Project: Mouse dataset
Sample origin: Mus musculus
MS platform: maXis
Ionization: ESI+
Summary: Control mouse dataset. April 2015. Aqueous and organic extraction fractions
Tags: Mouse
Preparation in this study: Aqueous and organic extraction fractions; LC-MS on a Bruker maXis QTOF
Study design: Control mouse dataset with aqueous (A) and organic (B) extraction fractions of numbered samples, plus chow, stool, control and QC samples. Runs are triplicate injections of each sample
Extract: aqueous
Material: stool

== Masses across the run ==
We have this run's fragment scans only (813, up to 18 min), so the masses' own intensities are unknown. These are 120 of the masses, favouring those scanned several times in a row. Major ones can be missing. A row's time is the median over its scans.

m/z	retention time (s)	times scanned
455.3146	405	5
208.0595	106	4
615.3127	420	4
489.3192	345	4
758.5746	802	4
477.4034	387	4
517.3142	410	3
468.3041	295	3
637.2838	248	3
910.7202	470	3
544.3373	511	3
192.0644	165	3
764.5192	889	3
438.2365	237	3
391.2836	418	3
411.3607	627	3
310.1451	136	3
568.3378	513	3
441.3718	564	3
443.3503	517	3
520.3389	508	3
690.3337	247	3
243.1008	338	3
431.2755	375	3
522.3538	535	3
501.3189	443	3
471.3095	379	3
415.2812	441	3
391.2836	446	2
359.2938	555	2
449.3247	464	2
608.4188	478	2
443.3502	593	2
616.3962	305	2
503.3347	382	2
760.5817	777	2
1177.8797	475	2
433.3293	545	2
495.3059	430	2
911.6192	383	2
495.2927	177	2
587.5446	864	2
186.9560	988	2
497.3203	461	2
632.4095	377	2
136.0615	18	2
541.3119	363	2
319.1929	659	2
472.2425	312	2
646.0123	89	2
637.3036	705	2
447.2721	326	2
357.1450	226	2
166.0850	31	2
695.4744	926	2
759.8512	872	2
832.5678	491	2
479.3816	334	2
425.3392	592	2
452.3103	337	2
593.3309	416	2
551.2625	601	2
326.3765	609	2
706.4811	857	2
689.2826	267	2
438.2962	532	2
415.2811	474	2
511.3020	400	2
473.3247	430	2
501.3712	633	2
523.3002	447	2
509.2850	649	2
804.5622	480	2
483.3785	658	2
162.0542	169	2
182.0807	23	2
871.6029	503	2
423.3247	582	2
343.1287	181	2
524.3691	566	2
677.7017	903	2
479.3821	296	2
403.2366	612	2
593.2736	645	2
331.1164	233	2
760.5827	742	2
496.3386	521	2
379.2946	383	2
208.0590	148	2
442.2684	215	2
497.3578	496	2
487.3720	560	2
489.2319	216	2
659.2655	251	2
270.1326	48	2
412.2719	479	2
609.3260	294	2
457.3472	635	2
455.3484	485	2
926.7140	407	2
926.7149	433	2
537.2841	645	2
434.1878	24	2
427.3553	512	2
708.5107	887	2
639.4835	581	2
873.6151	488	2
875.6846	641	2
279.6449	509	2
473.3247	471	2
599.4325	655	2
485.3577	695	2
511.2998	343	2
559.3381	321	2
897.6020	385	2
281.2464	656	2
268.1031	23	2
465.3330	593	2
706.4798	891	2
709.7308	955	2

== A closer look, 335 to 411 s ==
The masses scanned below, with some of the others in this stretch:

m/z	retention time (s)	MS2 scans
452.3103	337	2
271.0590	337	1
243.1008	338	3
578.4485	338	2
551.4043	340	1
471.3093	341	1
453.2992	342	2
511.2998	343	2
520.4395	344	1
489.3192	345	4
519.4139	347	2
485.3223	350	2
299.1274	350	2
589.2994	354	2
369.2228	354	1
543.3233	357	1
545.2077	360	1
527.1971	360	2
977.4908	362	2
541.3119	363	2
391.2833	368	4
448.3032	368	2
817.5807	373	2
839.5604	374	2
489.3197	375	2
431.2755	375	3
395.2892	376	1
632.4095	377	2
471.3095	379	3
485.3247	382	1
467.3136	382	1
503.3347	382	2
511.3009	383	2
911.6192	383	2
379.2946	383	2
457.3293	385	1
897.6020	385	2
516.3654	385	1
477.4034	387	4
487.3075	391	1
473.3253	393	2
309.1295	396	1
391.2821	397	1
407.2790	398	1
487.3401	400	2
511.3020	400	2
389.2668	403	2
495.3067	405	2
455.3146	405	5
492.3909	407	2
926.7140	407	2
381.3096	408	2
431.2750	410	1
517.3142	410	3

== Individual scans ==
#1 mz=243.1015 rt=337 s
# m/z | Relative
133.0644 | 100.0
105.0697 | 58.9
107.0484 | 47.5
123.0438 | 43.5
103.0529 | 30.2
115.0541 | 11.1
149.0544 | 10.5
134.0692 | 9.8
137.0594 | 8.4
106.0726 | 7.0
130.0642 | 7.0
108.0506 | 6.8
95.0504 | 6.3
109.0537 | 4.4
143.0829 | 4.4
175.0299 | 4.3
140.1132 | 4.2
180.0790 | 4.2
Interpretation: Tentative: Equol (C15H14O3, [M+H]+), Oc1ccc(C2COc3cc(O)ccc3C2)cc1, or a close isomer. (Isoflavonoids).
Peak assignments:
- m/z 103.0529 C8H7+
- m/z 105.0697 C8H9+
- m/z 107.0484 C7H7O+
- m/z 115.0541 C9H7+
- m/z 123.0438 C7H7O2+
- m/z 133.0644 C9H9O+

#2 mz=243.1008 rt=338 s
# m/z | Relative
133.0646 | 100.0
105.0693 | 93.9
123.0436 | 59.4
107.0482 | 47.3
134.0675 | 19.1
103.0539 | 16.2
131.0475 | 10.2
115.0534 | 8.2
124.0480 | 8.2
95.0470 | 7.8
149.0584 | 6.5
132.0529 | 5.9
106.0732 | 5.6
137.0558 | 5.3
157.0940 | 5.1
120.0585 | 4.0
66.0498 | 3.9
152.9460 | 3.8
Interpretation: Tentative: Equol (C15H14O3, [M+H]+), Oc1ccc(C2COc3cc(O)ccc3C2)cc1, or a close isomer. Class: Phenylpropanoids and polyketides > Isoflavonoids.
Peak assignments:
- m/z 103.0539 C8H7+
- m/z 105.0693 C8H9+
- m/z 107.0482 C7H7O+
- m/z 123.0436 C7H7O2+
- m/z 133.0646 C9H9O+
- m/z 149.0584 C9H9O2+ (loss of C6H6O)

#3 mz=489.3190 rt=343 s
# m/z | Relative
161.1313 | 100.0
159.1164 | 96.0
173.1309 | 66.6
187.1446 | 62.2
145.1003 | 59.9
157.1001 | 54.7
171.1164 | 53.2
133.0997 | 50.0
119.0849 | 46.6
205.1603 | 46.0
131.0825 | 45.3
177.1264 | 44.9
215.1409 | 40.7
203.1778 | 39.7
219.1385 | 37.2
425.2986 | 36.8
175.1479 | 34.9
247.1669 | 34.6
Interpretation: C29H45O6+; most likely C29H44O6 as [M+H]+. No structure assigned. Confidence 0.78.
Candidates for C29H44O6 [M+H]+, with the chance of each:
- 0.27 CC1(C)CCC2(C(=O)O)CCC3=C(CCC4C3(C)CCC3C4(C)CC(O)C(O)C3(C)C(=O)O)C2C1
- 0.73 something else
Peak assignments:
- m/z 119.0849 C9H11+
- m/z 133.0997 C10H13+
- m/z 145.1003 C11H13+
- m/z 157.1001 C12H13+
- m/z 159.1164 C12H15+
- m/z 161.1313 C12H17+
- m/z 171.1164 C13H15+
- m/z 173.1309 C13H17+
- m/z 175.1479 C13H19+
- m/z 177.1264 C12H17O+
- m/z 203.1778 C15H23+
- m/z 247.1669 C16H23O2+

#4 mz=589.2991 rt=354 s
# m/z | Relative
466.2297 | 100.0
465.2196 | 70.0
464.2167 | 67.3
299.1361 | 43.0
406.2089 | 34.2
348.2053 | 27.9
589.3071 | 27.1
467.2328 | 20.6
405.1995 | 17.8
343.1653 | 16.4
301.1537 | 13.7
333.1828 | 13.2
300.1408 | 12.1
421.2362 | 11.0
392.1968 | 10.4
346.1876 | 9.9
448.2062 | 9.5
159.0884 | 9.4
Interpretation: C33H41N4O6+; most likely C33H40N4O6 as [M+H]+. No structure assigned. Confidence 0.93. Class: Tetrapyrroles and derivatives.
Peak assignments:
- m/z 299.1361 C17H19N2O3+
- m/z 301.1537 C17H21N2O3+
- m/z 333.1828 C23H25O2+
- m/z 343.1653 C19H23N2O4+
- m/z 348.2053 C22H26N3O+
- m/z 405.1995 C21H29N2O6+
- m/z 406.2089 C24H28N3O3+
- m/z 464.2167 C26H30N3O5+
- m/z 466.2297 C26H32N3O5+

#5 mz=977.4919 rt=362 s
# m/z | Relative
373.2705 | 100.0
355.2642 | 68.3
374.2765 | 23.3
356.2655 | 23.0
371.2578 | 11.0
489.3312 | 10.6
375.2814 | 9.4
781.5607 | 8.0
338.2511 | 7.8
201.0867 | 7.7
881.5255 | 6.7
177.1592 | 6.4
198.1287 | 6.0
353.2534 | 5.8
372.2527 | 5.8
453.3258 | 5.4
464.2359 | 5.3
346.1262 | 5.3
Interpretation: Ion formula C48H81O16S2+; adduct and structure open. Confidence 0.91.
Peak assignments:
- m/z 353.2534 C17H37O7+
- m/z 355.2642 C21H39O2S+
- m/z 373.2705 C24H37O3+
- m/z 781.5607 C45H81O8S+

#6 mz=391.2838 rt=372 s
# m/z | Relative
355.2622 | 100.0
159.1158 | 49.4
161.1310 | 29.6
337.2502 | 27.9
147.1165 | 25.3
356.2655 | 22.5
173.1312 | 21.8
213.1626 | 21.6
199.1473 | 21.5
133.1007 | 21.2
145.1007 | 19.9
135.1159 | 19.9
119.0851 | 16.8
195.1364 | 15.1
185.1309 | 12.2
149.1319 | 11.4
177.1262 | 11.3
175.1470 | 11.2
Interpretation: C24H39O4+; most likely C24H38O4 as [M+H]+. No structure assigned. Confidence 0.81. Class: Steroids and steroid derivatives.
Candidates, with the chance of each:
- 0.16 CC(CCC(=O)O)C1CCC2C3CC(=O)C4CC(O)CCC4(C)C3CCC12C as [M+H]+
- 0.06 3beta,7beta-Dihydroxychol-5-en-24-oic Acid, CC(CCC(=O)O)C1CCC2C3C(O)C=C4CC(O)CCC4(C)C3CCC12C as [M+H]+
- 0.04 Muricholic acid, CC(CCC(=O)O)C1CCC2C3C(O)C(O)C4CC(O)CCC4(C)C3CCC12C as [M+H-H2O]+
- 0.04 12alpha-hydroxy-3-oxo-5beta-cholan-24-oate, CC(CCC(=O)O)C1CCC2C3CCC4CC(=O)CCC4(C)C3CC(O)C12C as [M+H]+
- 0.70 something else
Peak assignments:
- m/z 119.0851 C9H11+
- m/z 133.1007 C10H13+
- m/z 135.1159 C10H15+
- m/z 145.1007 C11H13+
- m/z 147.1165 C11H15+
- m/z 149.1319 C11H17+
- m/z 159.1158 C12H15+
- m/z 161.1310 C12H17+
- m/z 173.1312 C13H17+
- m/z 175.1470 C13H19+
- m/z 177.1262 C12H17O+
- m/z 185.1309 C14H17+
- m/z 195.1364 C12H19O2+
- m/z 199.1473 C15H19+
- m/z 213.1626 C16H21+
- m/z 337.2502 C24H33O+ (loss of 3 H2O)
- m/z 355.2622 C24H35O2+ (loss of 2 H2O)

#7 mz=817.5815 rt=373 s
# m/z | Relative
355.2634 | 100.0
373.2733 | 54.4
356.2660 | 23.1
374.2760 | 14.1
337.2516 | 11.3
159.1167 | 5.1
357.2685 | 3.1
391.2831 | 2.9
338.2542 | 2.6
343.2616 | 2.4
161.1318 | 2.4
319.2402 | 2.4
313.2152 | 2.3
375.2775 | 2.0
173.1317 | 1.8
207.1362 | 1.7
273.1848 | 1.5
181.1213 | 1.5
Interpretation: Ion formula C48H81O10+; adduct and structure open. Confidence 1.00. Class: Steroids and steroid derivatives.
Peak assignments:
- m/z 159.1167 C12H15+
- m/z 337.2516 C24H33O+
- m/z 355.2634 C24H35O2+
- m/z 373.2733 C24H37O3+

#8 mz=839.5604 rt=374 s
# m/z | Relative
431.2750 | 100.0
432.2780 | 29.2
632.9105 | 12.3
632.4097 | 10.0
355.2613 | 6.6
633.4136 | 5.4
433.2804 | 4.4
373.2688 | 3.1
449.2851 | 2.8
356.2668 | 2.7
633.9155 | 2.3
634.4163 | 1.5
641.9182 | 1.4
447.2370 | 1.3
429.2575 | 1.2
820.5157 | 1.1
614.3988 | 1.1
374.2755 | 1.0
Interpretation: Ion formula C48H80NaO10+; adduct and structure open. Confidence 1.00. Class: Steroids and steroid derivatives.
Peak assignments:
- m/z 355.2613 C24H35O2+

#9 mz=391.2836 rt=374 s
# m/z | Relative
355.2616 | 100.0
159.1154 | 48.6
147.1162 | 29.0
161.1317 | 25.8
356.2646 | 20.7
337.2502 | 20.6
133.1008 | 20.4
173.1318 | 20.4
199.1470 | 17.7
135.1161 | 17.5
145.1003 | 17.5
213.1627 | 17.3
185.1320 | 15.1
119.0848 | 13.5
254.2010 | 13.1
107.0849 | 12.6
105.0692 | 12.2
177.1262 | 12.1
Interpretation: C24H39O4+; most likely C24H38O4 as [M+H]+. No structure assigned. Confidence 0.81. Class: Steroids and steroid derivatives.
Candidates, with the chance of each:
- 0.16 CC(CCC(=O)O)C1CCC2C3CC(=O)C4CC(O)CCC4(C)C3CCC12C as [M+H]+
- 0.06 3beta,7beta-Dihydroxychol-5-en-24-oic Acid, CC(CCC(=O)O)C1CCC2C3C(O)C=C4CC(O)CCC4(C)C3CCC12C as [M+H]+
- 0.04 Muricholic acid, CC(CCC(=O)O)C1CCC2C3C(O)C(O)C4CC(O)CCC4(C)C3CCC12C as [M+H-H2O]+
- 0.04 12alpha-hydroxy-3-oxo-5beta-cholan-24-oate, CC(CCC(=O)O)C1CCC2C3CCC4CC(=O)CCC4(C)C3CC(O)C12C as [M+H]+
- 0.70 something else
Peak assignments:
- m/z 105.0692 C8H9+
- m/z 107.0849 C8H11+
- m/z 119.0848 C9H11+
- m/z 133.1008 C10H13+
- m/z 135.1161 C10H15+
- m/z 145.1003 C11H13+
- m/z 147.1162 C11H15+
- m/z 159.1154 C12H15+
- m/z 161.1317 C12H17+
- m/z 173.1318 C13H17+
- m/z 177.1262 C12H17O+
- m/z 185.1320 C14H17+
- m/z 199.1470 C15H19+
- m/z 213.1627 C16H21+
- m/z 254.2010 C19H26+•
- m/z 337.2502 C24H33O+ (loss of 3 H2O)
- m/z 355.2616 C24H35O2+ (loss of 2 H2O)

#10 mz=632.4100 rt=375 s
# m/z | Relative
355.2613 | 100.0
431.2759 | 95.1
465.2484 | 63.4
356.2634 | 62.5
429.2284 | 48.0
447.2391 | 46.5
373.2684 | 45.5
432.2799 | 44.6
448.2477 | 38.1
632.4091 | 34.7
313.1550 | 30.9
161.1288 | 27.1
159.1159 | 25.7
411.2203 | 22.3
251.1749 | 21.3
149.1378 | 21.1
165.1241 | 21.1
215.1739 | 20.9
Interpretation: Low-mass fragments fit 159.1159 C12H15+.

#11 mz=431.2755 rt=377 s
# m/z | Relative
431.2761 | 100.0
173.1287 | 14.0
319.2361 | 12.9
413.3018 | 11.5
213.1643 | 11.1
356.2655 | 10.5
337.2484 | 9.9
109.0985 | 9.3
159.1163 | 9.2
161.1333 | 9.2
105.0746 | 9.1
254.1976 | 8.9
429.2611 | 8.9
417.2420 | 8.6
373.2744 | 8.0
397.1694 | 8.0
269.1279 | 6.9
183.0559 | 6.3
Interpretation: Tentative composition C24H40NaO5+.

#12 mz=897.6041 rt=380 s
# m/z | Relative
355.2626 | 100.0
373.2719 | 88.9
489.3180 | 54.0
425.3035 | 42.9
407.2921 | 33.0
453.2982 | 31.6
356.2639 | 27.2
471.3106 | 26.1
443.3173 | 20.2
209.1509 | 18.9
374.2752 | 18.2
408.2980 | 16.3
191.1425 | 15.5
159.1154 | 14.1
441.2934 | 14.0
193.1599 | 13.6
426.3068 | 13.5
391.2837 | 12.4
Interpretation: Low-mass fragments fit 159.1154 C12H15+.

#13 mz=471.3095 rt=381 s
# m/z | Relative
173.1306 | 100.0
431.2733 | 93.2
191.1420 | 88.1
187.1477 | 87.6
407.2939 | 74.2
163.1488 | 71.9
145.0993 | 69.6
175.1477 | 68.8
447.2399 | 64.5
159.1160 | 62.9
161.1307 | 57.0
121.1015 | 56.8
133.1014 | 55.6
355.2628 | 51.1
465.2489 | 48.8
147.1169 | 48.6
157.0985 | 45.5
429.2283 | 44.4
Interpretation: Ion formula C29H43O5+; adduct and structure open. Confidence 0.97. Class: Steroids and steroid derivatives.
Peak assignments:
- m/z 121.1015 C9H13+
- m/z 133.1014 C10H13+
- m/z 147.1169 C11H15+
- m/z 159.1160 C12H15+
- m/z 175.1477 C13H19+
- m/z 187.1477 C14H19+
- m/z 191.1420 C13H19O+
- m/z 355.2628 C24H35O2+
- m/z 407.2939 C28H39O2+ (loss of CH2O2 + H2O)

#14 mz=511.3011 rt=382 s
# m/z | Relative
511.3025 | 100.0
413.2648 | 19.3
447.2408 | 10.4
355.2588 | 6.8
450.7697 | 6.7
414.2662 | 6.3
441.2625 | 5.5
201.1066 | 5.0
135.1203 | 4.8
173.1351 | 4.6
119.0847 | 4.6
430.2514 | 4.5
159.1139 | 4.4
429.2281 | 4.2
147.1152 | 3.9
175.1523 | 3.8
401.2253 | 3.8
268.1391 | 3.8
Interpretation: Tentative composition C29H44NaO6+.

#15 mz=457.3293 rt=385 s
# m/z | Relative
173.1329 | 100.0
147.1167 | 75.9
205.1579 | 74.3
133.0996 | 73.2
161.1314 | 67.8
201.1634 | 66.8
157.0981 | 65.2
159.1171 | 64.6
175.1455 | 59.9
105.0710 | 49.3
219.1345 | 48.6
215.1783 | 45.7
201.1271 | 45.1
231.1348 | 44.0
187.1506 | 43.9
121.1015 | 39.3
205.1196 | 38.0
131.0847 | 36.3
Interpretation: Low-mass fragments fit 161.1314 C12H17+, 147.1167 C11H15+, 131.0847 C10H11+, 121.1015 C9H13+.

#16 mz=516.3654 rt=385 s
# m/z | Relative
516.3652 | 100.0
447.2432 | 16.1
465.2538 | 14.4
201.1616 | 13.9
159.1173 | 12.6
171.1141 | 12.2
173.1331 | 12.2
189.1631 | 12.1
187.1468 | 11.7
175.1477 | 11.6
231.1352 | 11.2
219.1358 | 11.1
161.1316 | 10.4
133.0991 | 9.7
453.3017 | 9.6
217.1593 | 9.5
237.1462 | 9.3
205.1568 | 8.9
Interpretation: Tentative composition C31H50NO5+.

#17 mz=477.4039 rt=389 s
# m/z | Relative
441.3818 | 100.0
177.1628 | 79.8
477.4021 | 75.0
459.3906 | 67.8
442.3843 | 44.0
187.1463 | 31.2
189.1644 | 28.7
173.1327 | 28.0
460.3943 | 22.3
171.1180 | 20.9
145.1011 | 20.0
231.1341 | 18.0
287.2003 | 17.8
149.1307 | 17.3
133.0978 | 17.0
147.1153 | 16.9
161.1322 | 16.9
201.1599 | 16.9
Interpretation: C29H53N2O3+; most likely C29H52N2O3 as [M+H]+. No structure assigned. Confidence 0.74. Class: Steroids and steroid derivatives.
Candidates for C29H52N2O3 [M+H]+, with the chance of each:
- 0.10 CCC1C(O)C2C3CCC(C(C)CCC(=O)NCCCN)C3(C)CCC2C2(C)CCC(O)CC12
- 0.05 CC(CCC(=O)NCCCCCN)C1CCC2C3CC(O)C4CC(O)CCC4(C)C3CCC12C (in silico)
- 0.85 something else
Peak assignments:
- m/z 145.1011 C11H13+
- m/z 147.1153 C11H15+
- m/z 161.1322 C12H17+
- m/z 177.1628 C13H21+
- m/z 187.1463 C14H19+
- m/z 201.1599 C10H21N2O2+
- m/z 441.3818 C29H49N2O+ (loss of 2 H2O)
- m/z 459.3906 C29H51N2O2+ (loss of H2O)
- m/z 477.4021 C29H53N2O3+ (precursor)

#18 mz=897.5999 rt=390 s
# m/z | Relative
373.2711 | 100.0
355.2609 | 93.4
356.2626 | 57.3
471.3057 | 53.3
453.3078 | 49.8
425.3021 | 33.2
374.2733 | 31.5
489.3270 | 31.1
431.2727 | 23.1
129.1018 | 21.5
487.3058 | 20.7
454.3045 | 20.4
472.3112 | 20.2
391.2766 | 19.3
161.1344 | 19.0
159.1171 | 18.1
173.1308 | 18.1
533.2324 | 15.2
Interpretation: Low-mass fragments fit 129.1018 C6H13N2O+.

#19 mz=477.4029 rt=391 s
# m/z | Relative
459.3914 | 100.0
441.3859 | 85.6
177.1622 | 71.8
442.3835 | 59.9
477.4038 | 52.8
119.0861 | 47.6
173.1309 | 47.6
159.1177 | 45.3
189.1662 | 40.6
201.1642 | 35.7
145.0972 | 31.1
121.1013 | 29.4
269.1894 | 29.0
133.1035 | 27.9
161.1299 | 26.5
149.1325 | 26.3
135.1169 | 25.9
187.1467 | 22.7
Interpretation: Tentative composition C29H53N2O3+.

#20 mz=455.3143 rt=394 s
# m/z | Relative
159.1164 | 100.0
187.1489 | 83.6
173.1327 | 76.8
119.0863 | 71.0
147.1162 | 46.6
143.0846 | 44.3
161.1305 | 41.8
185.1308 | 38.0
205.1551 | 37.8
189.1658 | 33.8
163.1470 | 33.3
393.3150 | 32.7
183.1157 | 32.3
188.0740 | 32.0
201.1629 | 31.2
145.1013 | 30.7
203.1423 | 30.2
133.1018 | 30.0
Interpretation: Ion formula C29H43O4+; adduct and structure open.

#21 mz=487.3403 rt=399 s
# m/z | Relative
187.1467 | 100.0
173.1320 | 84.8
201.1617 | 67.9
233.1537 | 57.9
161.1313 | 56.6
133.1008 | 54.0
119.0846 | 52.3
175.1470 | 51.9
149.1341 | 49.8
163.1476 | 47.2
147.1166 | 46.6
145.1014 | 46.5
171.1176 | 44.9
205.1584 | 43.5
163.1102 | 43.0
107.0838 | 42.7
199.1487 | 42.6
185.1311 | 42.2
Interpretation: C30H47O5+; most likely C30H46O5 as [M+H]+. No structure assigned. Confidence 0.86.
Candidates for C30H46O5 [M+H]+, with the chance of each:
- 0.28 Quillaic acid, CC1(C)CCC2(C(=O)O)C(O)CC3(C)C(=CCC4C5(C)CCC(O)C(C)(C=O)C5CCC43C)C2C1
- 0.09 2alpha,19alpha-Dihydroxy-3-oxo-urs-12-en-28-oic acid, CC1CCC2(C(=O)O)CCC3(C)C(=CCC4C5(C)CC(O)C(=O)C(C)(C)C5CCC43C)C2C1(C)O
- 0.04 1-oxo-3beta,23-dihydroxyolean-12-en-28-oic acid, CC1(C)CCC2(C(=O)O)CCC3(C)C(=CCC4C5(C)C(=O)CC(O)C(C)(CO)C5CCC43C)C2C1
- 0.59 something else
Peak assignments:
- m/z 119.0846 C9H11+
- m/z 133.1008 C10H13+
- m/z 145.1014 C11H13+
- m/z 147.1166 C11H15+
- m/z 161.1313 C12H17+
- m/z 163.1102 C11H15O+
- m/z 163.1476 C12H19+
- m/z 173.1320 C13H17+
- m/z 175.1470 C13H19+
- m/z 185.1311 C14H17+
- m/z 187.1467 C14H19+
- m/z 205.1584 C14H21O+
- m/z 233.1537 C15H21O2+

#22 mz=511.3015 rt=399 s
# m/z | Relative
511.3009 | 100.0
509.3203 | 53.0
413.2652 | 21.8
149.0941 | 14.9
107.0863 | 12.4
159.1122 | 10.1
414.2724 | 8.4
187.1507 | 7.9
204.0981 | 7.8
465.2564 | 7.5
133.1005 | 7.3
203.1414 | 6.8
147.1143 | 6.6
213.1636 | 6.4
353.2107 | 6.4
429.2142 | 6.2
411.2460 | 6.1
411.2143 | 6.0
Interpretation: Low-mass fragments fit 159.1122 C7H15N2O2+, 133.1005 C10H13+.

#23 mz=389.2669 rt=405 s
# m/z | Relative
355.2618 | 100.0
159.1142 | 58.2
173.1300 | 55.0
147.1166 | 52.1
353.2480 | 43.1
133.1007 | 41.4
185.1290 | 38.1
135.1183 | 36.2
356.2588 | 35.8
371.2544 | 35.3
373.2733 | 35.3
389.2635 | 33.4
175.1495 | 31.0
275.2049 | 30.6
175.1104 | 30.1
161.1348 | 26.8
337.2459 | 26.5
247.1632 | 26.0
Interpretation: Ion formula C24H37O4+; adduct and structure open. This scan alone may not settle the call.

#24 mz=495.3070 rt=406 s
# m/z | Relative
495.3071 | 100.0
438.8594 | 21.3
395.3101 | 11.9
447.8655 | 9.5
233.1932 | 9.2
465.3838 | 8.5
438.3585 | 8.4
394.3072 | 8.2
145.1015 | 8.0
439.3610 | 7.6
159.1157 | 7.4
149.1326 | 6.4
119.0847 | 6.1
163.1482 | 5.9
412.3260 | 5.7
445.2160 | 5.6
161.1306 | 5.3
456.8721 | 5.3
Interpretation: Low-mass fragments fit 163.1482 C12H19+, 159.1157 C12H15+, 149.1326 C11H17+, 119.0847 C9H11+.

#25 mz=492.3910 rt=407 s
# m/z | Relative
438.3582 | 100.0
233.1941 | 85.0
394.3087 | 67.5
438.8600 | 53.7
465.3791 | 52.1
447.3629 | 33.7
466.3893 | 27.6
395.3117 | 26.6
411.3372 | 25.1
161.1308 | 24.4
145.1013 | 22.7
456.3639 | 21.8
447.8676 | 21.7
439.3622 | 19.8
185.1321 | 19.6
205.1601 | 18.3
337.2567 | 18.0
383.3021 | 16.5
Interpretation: Precursor loses HCN to 465.3791, 3 H2O to 438.3582. Low-mass fragments fit 145.1013 C11H13+.

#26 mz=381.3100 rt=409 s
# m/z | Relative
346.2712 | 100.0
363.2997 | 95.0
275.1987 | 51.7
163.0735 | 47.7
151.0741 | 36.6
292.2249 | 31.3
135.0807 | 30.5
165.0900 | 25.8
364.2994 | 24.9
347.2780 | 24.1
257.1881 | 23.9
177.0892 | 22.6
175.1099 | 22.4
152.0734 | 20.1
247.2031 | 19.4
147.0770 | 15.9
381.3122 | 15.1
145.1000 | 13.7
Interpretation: Tentative composition C22H41N2O3+. Confidence 0.55.
Peak assignments:
- m/z 135.0807 C9H11O+
- m/z 145.1000 C11H13+
- m/z 151.0741 C9H11O2+
- m/z 165.0900 C10H13O2+
- m/z 177.0892 C11H13O2+
- m/z 292.2249 C18H30NO2+ (loss of C4H11NO)
- m/z 346.2712 C22H36NO2+ (loss of H2O + NH3)
- m/z 363.2997 C22H39N2O2+ (loss of H2O)
- m/z 381.3122 C22H41N2O3+ (precursor)

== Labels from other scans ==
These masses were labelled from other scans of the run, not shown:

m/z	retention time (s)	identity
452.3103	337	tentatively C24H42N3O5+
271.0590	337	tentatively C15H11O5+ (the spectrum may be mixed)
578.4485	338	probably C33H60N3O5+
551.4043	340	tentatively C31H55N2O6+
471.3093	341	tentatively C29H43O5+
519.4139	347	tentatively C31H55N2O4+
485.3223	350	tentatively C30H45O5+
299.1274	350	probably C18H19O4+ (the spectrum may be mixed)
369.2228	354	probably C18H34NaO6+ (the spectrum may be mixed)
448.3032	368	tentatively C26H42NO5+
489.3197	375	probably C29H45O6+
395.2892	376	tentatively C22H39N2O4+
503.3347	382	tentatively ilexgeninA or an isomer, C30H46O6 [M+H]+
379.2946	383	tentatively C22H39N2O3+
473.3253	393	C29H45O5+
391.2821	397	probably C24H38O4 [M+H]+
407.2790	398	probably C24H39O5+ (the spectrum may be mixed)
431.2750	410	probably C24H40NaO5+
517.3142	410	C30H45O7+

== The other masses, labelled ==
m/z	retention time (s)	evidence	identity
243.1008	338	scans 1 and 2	tentatively Equol or an isomer, C15H14O3 [M+H]+
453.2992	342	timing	probably [M+H-2H2O]+ of the molecule that gives 489.3192 (C29H44O6)
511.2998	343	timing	probably [M+Na]+ of the molecule that gives 489.3192 (C29H44O6)
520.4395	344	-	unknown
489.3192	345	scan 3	probably C29H44O6 [M+H]+
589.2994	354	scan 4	probably C33H40N4O6 [M+H]+
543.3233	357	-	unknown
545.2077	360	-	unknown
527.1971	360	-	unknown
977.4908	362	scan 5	C48H81O16S2+
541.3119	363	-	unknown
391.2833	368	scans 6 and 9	probably C24H38O4 [M+H]+
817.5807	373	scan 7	C48H81O10+
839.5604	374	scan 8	C48H80NaO10+
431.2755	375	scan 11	tentatively C24H40NaO5+
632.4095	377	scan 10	unknown
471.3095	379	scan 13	C29H43O5+
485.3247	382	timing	probably [M+H-H2O]+ of the molecule that gives 503.3347 (tentatively ilexgeninA or an isomer)
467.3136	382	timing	probably [M+H-2H2O]+ of the molecule that gives 503.3347 (tentatively ilexgeninA or an isomer)
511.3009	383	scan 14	tentatively C29H44NaO6+
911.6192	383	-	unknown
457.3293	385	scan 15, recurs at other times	unknown (perhaps background, or a peak's tail)
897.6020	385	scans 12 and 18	unknown
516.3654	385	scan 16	tentatively C31H50NO5+
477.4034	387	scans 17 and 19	probably C29H52N2O3 [M+H]+
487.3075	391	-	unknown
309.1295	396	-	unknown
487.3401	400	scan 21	probably C30H46O5 [M+H]+
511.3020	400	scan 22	unknown
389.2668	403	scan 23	probably C24H37O4+
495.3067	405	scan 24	unknown
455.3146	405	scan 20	probably C29H43O4+
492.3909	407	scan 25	unknown
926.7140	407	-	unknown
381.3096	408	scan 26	tentatively C22H41N2O3+

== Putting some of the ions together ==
- At 345 s, 3 masses probably come from one molecule, C29H44O6: 489.3192 [M+H]+, 511.2998 [M+Na]+ and 453.2992 [M+H-2H2O]+.
- At 382 s, 3 masses probably come from one molecule, tentatively ilexgeninA or an isomer (C30H46O6): 503.3347 [M+H]+, 485.3247 [M+H-H2O]+ and 467.3136 [M+H-2H2O]+.